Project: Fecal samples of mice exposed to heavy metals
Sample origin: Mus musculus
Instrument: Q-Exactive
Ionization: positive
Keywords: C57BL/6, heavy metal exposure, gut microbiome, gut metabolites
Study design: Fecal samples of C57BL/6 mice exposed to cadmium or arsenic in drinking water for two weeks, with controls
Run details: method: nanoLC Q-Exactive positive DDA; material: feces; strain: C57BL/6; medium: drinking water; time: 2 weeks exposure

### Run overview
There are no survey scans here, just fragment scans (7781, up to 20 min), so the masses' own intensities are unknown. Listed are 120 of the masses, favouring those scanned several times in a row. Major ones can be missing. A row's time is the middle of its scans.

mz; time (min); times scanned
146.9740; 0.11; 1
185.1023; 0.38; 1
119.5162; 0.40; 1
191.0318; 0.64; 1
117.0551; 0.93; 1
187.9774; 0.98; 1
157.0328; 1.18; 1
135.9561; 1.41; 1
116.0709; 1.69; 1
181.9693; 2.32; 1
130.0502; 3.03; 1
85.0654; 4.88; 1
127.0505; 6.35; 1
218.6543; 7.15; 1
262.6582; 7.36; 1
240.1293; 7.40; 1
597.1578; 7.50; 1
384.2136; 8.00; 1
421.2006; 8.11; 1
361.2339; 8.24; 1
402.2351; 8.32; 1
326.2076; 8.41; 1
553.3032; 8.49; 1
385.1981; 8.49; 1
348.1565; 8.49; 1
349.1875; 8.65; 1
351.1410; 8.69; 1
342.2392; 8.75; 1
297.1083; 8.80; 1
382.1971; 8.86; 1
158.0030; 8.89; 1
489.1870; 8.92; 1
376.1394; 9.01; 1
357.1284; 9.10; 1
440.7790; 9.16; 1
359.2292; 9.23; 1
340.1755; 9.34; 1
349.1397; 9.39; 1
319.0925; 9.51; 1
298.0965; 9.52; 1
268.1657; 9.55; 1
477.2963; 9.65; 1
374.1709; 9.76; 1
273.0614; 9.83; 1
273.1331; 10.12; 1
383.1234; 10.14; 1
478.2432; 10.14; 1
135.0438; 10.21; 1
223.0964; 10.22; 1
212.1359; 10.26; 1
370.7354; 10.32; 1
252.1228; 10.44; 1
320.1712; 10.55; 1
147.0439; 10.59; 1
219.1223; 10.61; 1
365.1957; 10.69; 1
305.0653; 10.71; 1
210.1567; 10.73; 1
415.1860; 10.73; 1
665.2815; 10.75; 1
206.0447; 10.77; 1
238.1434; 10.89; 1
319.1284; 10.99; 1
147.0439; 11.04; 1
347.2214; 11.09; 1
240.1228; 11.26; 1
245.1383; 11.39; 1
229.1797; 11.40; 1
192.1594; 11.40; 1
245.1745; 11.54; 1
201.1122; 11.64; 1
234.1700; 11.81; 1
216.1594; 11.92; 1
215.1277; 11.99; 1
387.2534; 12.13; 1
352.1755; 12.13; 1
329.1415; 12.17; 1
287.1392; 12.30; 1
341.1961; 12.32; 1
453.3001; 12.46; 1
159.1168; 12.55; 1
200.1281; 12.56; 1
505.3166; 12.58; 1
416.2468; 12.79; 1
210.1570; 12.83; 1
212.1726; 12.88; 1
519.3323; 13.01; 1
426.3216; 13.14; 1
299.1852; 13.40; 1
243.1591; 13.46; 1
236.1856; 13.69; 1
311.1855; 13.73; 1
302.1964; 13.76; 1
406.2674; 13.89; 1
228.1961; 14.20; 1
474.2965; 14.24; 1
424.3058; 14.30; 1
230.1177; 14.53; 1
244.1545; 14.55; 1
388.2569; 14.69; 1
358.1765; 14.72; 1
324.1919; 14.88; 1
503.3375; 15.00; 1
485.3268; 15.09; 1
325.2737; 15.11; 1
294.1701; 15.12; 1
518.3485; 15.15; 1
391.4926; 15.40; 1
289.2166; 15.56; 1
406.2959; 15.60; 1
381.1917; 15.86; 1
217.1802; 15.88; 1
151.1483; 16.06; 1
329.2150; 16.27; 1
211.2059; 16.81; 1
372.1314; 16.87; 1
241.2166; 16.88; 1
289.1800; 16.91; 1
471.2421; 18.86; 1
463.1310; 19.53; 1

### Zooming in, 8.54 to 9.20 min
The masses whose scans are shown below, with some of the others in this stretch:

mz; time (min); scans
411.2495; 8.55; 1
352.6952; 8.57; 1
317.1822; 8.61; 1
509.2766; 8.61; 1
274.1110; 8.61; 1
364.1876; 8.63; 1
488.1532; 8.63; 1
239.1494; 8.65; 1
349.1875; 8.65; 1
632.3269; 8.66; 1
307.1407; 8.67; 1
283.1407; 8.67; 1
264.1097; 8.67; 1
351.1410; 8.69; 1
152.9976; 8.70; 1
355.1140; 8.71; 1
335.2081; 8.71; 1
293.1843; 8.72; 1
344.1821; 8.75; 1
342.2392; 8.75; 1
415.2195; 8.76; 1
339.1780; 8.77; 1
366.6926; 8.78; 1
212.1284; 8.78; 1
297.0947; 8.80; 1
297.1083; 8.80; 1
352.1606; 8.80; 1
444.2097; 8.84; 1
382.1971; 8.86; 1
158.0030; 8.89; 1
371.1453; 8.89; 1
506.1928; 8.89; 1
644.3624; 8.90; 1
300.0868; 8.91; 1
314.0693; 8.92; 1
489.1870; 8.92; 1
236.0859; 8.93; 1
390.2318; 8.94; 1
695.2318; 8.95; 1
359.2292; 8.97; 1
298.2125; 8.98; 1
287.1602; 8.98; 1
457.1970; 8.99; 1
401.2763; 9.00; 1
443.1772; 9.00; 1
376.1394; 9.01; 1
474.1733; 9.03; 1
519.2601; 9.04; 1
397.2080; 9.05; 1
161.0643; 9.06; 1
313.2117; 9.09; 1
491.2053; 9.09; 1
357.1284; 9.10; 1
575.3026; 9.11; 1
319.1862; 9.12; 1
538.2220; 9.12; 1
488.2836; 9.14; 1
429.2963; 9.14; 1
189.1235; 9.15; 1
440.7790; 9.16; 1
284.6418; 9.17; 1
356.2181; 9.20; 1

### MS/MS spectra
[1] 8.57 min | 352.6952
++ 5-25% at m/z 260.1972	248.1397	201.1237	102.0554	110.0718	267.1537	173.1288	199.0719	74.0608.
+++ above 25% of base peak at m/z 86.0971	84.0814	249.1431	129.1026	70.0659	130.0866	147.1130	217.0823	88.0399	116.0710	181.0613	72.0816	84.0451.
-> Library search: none. No confident formula. By mass alone: 147.1130 C6H15N2O2+, 88.0399 C3H6NO2+, 86.0971 C5H12N+, 84.0814 C5H10N+, 70.0659 C4H8N+. Possible markers: 86.0971 (leucine or isoleucine immonium), 84.0814 (lysine or pipecolate immonium), 70.0659 (proline immonium).

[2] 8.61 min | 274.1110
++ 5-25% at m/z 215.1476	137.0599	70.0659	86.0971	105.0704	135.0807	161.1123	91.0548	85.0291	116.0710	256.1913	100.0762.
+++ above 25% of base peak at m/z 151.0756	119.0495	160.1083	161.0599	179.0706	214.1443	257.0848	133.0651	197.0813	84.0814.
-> Fragments: 179.0706 C10H11O3+, 161.0599 C10H9O2+, 151.0756 C9H11O2+, 119.0495 C8H7O+. Best ion formula, uncertain: C12H20NO4S+. (p = 0.81)

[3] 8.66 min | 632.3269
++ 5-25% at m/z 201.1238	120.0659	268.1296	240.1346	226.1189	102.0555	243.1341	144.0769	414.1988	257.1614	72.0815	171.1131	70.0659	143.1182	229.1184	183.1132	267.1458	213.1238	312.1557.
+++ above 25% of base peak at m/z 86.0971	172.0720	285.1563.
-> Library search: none. No confident formula. By mass alone: 172.0720 C6H10N3O3+, 144.0769 C5H10N3O2+, 120.0659 C4H10NO3+, 102.0555 C4H8NO2+, 86.0971 C5H12N+. Possible markers: 86.0971 (leucine or isoleucine immonium).

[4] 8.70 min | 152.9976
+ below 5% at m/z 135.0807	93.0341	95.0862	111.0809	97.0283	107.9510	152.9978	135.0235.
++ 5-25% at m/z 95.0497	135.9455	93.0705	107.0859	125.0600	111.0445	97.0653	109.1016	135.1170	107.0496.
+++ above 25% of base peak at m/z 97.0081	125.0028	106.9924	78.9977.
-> Reads as metal adduct ion. (p = 0.77)

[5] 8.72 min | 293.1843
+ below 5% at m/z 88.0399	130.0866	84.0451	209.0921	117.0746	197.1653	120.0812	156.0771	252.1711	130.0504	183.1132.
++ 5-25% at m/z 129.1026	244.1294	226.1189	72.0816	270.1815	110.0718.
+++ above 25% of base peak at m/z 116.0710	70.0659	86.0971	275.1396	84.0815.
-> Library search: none. No confident formula. By mass alone: 116.0710 C5H10NO2+, 86.0971 C5H12N+, 84.0815 C5H10N+, 72.0816 C4H10N+, 70.0659 C4H8N+. Possible markers: 86.0971 (leucine or isoleucine immonium), 84.0815 (lysine or pipecolate immonium), 70.0659 (proline immonium).

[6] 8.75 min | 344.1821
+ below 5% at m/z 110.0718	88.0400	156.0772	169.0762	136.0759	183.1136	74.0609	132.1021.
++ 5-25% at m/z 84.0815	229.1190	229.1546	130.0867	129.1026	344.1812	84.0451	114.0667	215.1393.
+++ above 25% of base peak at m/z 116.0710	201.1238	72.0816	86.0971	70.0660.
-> Peaks explained: 201.1238 C9H17N2O3+, 116.0710 C5H10NO2+. Ion C15H26N3O6+, likely [M+H]+ of C15H25N3O6; structure open. (p = 0.97). Class: Carboxylic acids and derivatives.
Candidates for C15H25N3O6 [M+H]+, with the chance of each:
- Asp-Ile-Pro, CCC(C)C(NC(=O)C(N)CC(=O)O)C(=O)N1CCCC1C(=O)O (0.06)
- Asp-Leu-Pro, CC(C)CC(NC(=O)C(N)CC(=O)O)C(=O)N1CCCC1C(=O)O (0.04)
- not listed (0.90)

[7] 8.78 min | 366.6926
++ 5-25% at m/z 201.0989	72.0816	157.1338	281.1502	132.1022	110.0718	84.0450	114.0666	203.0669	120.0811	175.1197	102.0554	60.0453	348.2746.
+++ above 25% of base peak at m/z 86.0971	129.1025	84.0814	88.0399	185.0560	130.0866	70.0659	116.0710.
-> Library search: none. No confident formula. By mass alone: 116.0710 C5H10NO2+, 88.0399 C3H6NO2+, 86.0971 C5H12N+, 84.0814 C5H10N+, 70.0659 C4H8N+. Possible markers: 86.0971 (leucine or isoleucine immonium), 84.0814 (lysine or pipecolate immonium), 70.0659 (proline immonium).

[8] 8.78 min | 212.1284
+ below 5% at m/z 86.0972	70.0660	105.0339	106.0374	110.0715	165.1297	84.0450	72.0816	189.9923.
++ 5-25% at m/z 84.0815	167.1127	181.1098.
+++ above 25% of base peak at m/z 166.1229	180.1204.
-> Ion C11H18NO3+, likely [M+H]+ of C11H17NO3; structure open. (p = 0.79) Class: Carboxylic acids and derivatives.

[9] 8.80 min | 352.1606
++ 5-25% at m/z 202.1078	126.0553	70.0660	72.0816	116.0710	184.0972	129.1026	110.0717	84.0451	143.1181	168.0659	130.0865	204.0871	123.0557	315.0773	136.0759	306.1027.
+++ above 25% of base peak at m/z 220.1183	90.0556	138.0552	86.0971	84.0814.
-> Peaks explained: 220.1183 C9H18NO5+, 138.0552 C7H8NO2+, 90.0556 C3H8NO2+. Ion C14H26NO9+, likely [M+H]+ of C14H25NO9; structure open. (p = 0.76)

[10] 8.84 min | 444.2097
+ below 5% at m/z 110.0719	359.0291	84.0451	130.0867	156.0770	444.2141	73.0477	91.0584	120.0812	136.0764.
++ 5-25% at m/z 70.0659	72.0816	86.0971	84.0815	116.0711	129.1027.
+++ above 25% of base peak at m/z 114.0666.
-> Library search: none. Formula candidates: C18H30N5O8+, score 0.10. By mass alone: 114.0666 C4H8N3O+, 86.0971 C5H12N+, 84.0815 C5H10N+, 72.0816 C4H10N+, 70.0659 C4H8N+. Possible markers: 70.0659 (proline immonium).

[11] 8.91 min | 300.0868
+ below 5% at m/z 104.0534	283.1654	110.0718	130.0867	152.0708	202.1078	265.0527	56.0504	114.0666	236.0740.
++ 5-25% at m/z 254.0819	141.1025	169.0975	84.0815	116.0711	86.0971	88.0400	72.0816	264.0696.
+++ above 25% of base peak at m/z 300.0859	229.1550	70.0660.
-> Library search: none. No confident formula. Neutral losses: CH2O2 to 254.0819. By mass alone: 116.0711 C5H10NO2+, 88.0400 C3H6NO2+, 86.0971 C5H12N+, 84.0815 C5H10N+, 70.0660 C4H8N+. Possible markers: 86.0971 (leucine or isoleucine immonium), 84.0815 (lysine or pipecolate immonium), 70.0660 (proline immonium).

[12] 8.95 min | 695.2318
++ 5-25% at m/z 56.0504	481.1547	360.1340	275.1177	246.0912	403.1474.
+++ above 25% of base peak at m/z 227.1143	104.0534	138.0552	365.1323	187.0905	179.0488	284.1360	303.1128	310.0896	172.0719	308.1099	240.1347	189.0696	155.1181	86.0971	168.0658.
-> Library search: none. No confident formula. By mass alone: 172.0719 C6H10N3O3+, 86.0971 C5H12N+, 56.0504 C3H6N+. Possible markers: 86.0971 (leucine or isoleucine immonium).

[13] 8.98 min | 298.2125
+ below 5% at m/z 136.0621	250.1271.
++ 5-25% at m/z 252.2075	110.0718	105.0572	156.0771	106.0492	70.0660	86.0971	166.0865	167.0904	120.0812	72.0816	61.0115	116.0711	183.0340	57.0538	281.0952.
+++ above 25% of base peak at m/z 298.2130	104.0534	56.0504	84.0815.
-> Assigned product ions: 252.2075 C14H26N3O+, 110.0718 C5H8N3+, 84.0815 C5H10N+, 56.0504 C3H6N+. Ion formula C15H28N3O3+; adduct and structure open. (p = 0.95) Class: Carboxylic acids and derivatives.

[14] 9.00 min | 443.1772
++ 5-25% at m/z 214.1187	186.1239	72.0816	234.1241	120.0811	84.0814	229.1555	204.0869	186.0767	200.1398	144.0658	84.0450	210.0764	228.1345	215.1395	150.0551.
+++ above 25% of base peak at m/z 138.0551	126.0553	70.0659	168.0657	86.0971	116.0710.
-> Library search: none. Formula candidates: C18H27N4O9+, score 0.19. By mass alone: 120.0811 C8H10N+, 116.0710 C5H10NO2+, 86.0971 C5H12N+, 72.0816 C4H10N+, 70.0659 C4H8N+. Possible markers: 120.0811 (phenylalanine immonium), 86.0971 (leucine or isoleucine immonium), 70.0659 (proline immonium).

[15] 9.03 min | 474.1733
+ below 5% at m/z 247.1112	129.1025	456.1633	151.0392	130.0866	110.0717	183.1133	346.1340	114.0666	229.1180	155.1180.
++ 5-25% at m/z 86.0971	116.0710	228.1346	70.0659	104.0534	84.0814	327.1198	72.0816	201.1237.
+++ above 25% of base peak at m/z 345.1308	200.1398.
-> Fragments: 345.1308 C15H17N6O4+, 200.1398 C9H18N3O2+, 86.0971 C5H12N+. Tentatively Folinic acid, Nc1nc(=O)c2c([nH]1)NCC(CNc1ccc(C(=O)NC(CCC(=O)O)C(=O)O)cc1)N2C=O or a related isomer (C20H23N7O7, [M+H]+). (p = 0.58).
Candidates for C20H23N7O7 [M+H]+, with the chance of each:
- Folinic acid, Nc1nc(=O)c2c([nH]1)NCC(CNc1ccc(C(=O)NC(CCC(=O)O)C(=O)O)cc1)N2C=O (0.48)
- 10-Formyltetrahydrofolate, Nc1nc2c(c(=O)[nH]1)NC(CN(C=O)c1ccc(C(=O)NC(CCC(=O)O)C(=O)O)cc1)CN2 (0.12)
- Nc1nc(O)c2c(n1)NC(CNc1ccc(C(=O)NC(CCC(=O)O)C(=O)O)cc1)CN2C=O (0.07)
- CN1C(=O)c2nc(N)nc(=O)n2CC1CNc1ccc(C(=O)NC(CCC(=O)O)C(=O)O)cc1 (0.05)
- Nc1nc2c(c(=O)[nH]1)NC(CNc1ccc(C(=O)NC(CCC(=O)O)C(=O)O)cc1)CN2C=O (0.05)
- not listed (0.23)

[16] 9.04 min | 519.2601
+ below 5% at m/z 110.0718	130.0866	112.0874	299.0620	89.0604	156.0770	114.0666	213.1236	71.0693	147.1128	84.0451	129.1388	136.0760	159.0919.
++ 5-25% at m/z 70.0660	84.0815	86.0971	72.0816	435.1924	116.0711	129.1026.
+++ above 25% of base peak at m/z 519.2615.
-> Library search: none. No confident formula. By mass alone: 116.0711 C5H10NO2+, 86.0971 C5H12N+, 84.0815 C5H10N+, 72.0816 C4H10N+, 70.0660 C4H8N+. Possible markers: 86.0971 (leucine or isoleucine immonium), 84.0815 (lysine or pipecolate immonium), 70.0660 (proline immonium).

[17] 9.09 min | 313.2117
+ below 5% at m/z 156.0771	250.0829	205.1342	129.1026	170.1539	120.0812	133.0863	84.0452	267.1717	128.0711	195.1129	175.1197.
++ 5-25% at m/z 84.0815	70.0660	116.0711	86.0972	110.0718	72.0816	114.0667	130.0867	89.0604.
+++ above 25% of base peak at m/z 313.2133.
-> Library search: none. Formula candidates: C16H29N2O4+, score 0.16. Neutral losses: C2H6O to 267.1717. By mass alone: 116.0711 C5H10NO2+, 86.0972 C5H12N+, 84.0815 C5H10N+, 72.0816 C4H10N+, 70.0660 C4H8N+. Possible markers: 86.0972 (leucine or isoleucine immonium), 84.0815 (lysine or pipecolate immonium), 70.0660 (proline immonium).

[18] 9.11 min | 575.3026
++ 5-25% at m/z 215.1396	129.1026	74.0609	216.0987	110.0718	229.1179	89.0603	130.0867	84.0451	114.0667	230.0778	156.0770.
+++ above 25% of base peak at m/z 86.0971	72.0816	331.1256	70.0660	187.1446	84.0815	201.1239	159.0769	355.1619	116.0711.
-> Ion C24H43N6O10+, likely [M+H]+ of C24H42N6O10; structure open. This scan alone may not settle the call. (p = 0.70)

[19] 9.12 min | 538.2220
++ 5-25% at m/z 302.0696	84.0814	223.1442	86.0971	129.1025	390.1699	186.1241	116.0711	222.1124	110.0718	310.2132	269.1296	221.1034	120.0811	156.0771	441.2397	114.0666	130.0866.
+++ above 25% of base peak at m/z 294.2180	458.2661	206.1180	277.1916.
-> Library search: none. Formula candidates: C25H36N3O8S+, score 0.48. Neutral losses: SO3 to 458.2661. By mass alone: 156.0771 C6H10N3O2+, 120.0811 C8H10N+, 116.0711 C5H10NO2+, 86.0971 C5H12N+, 84.0814 C5H10N+. Possible markers: 86.0971 (leucine or isoleucine immonium), 84.0814 (lysine or pipecolate immonium).

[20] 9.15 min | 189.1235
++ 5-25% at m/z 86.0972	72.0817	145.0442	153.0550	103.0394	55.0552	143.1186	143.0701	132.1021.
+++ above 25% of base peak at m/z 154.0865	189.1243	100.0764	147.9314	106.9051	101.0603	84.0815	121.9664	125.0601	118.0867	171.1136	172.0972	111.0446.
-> Peaks explained: 154.0865 C8H12NO2+, 101.0603 C5H9O2+, 100.0764 C5H10NO+. Ion C8H17N2O3+, likely [M+H]+ of C8H16N2O3; structure open. (p = 0.82)

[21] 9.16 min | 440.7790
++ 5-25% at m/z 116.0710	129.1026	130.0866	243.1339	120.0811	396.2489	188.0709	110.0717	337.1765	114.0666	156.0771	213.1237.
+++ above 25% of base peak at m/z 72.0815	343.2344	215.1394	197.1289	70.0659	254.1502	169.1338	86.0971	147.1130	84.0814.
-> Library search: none. No confident formula. By mass alone: 147.1130 C6H15N2O2+, 86.0971 C5H12N+, 84.0814 C5H10N+, 72.0815 C4H10N+, 70.0659 C4H8N+. Possible markers: 86.0971 (leucine or isoleucine immonium), 84.0814 (lysine or pipecolate immonium), 70.0659 (proline immonium).

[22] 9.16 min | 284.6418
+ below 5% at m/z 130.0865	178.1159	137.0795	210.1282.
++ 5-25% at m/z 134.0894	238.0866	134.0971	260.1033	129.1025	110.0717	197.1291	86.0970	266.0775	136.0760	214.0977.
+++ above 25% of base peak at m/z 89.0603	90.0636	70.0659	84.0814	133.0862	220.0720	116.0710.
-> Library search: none. No confident formula. By mass alone: 84.0814 C5H10N+, 70.0659 C4H8N+. Possible markers: 84.0814 (lysine or pipecolate immonium), 70.0659 (proline immonium).

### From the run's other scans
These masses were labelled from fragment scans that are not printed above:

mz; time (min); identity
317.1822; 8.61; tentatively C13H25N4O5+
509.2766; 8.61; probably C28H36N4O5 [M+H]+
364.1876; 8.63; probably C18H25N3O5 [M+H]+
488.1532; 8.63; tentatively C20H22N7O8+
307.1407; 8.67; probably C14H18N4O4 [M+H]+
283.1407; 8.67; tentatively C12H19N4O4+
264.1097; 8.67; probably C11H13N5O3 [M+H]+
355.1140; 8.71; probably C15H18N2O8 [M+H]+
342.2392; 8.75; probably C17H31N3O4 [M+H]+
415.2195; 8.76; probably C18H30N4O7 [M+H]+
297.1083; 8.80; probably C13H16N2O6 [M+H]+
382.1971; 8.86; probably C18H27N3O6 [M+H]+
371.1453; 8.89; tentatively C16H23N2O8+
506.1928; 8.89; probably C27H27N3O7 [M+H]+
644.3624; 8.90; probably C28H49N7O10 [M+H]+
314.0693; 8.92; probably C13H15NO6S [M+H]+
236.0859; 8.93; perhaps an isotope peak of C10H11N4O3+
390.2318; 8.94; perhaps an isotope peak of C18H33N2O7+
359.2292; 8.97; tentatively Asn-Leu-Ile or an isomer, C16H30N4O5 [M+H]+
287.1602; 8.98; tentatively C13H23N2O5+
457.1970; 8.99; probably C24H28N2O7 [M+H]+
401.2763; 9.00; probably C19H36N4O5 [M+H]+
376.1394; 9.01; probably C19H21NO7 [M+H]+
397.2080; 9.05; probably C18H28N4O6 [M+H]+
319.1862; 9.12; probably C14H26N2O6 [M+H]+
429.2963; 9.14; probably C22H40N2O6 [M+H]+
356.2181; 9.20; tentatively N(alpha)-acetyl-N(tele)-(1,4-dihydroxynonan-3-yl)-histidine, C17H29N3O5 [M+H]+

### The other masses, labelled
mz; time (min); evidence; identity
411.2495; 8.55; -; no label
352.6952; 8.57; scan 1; no label
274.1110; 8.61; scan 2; tentatively C12H20NO4S+
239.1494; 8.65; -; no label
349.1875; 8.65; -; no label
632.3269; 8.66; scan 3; no label
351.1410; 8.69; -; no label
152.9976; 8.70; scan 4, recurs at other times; probably a metal adduct ion (perhaps background, or a peak's tail)
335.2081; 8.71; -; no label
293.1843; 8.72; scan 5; no label
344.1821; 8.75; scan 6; probably C15H25N3O6 [M+H]+
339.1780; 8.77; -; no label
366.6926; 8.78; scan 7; no label
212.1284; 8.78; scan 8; probably C11H17NO3 [M+H]+
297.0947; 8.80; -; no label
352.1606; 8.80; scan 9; probably C14H25NO9 [M+H]+
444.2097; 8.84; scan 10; no label
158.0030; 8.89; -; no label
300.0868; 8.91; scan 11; no label
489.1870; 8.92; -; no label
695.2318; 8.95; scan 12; no label
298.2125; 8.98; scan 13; C15H28N3O3+
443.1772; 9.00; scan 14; no label
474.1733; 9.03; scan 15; tentatively Folinic acid or an isomer, C20H23N7O7 [M+H]+
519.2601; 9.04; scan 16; no label
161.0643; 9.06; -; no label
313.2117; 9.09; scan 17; no label
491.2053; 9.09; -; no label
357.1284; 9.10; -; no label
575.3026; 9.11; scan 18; probably C24H42N6O10 [M+H]+
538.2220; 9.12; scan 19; no label
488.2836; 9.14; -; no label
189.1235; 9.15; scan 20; probably C8H16N2O3 [M+H]+
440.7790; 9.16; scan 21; no label
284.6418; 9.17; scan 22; no label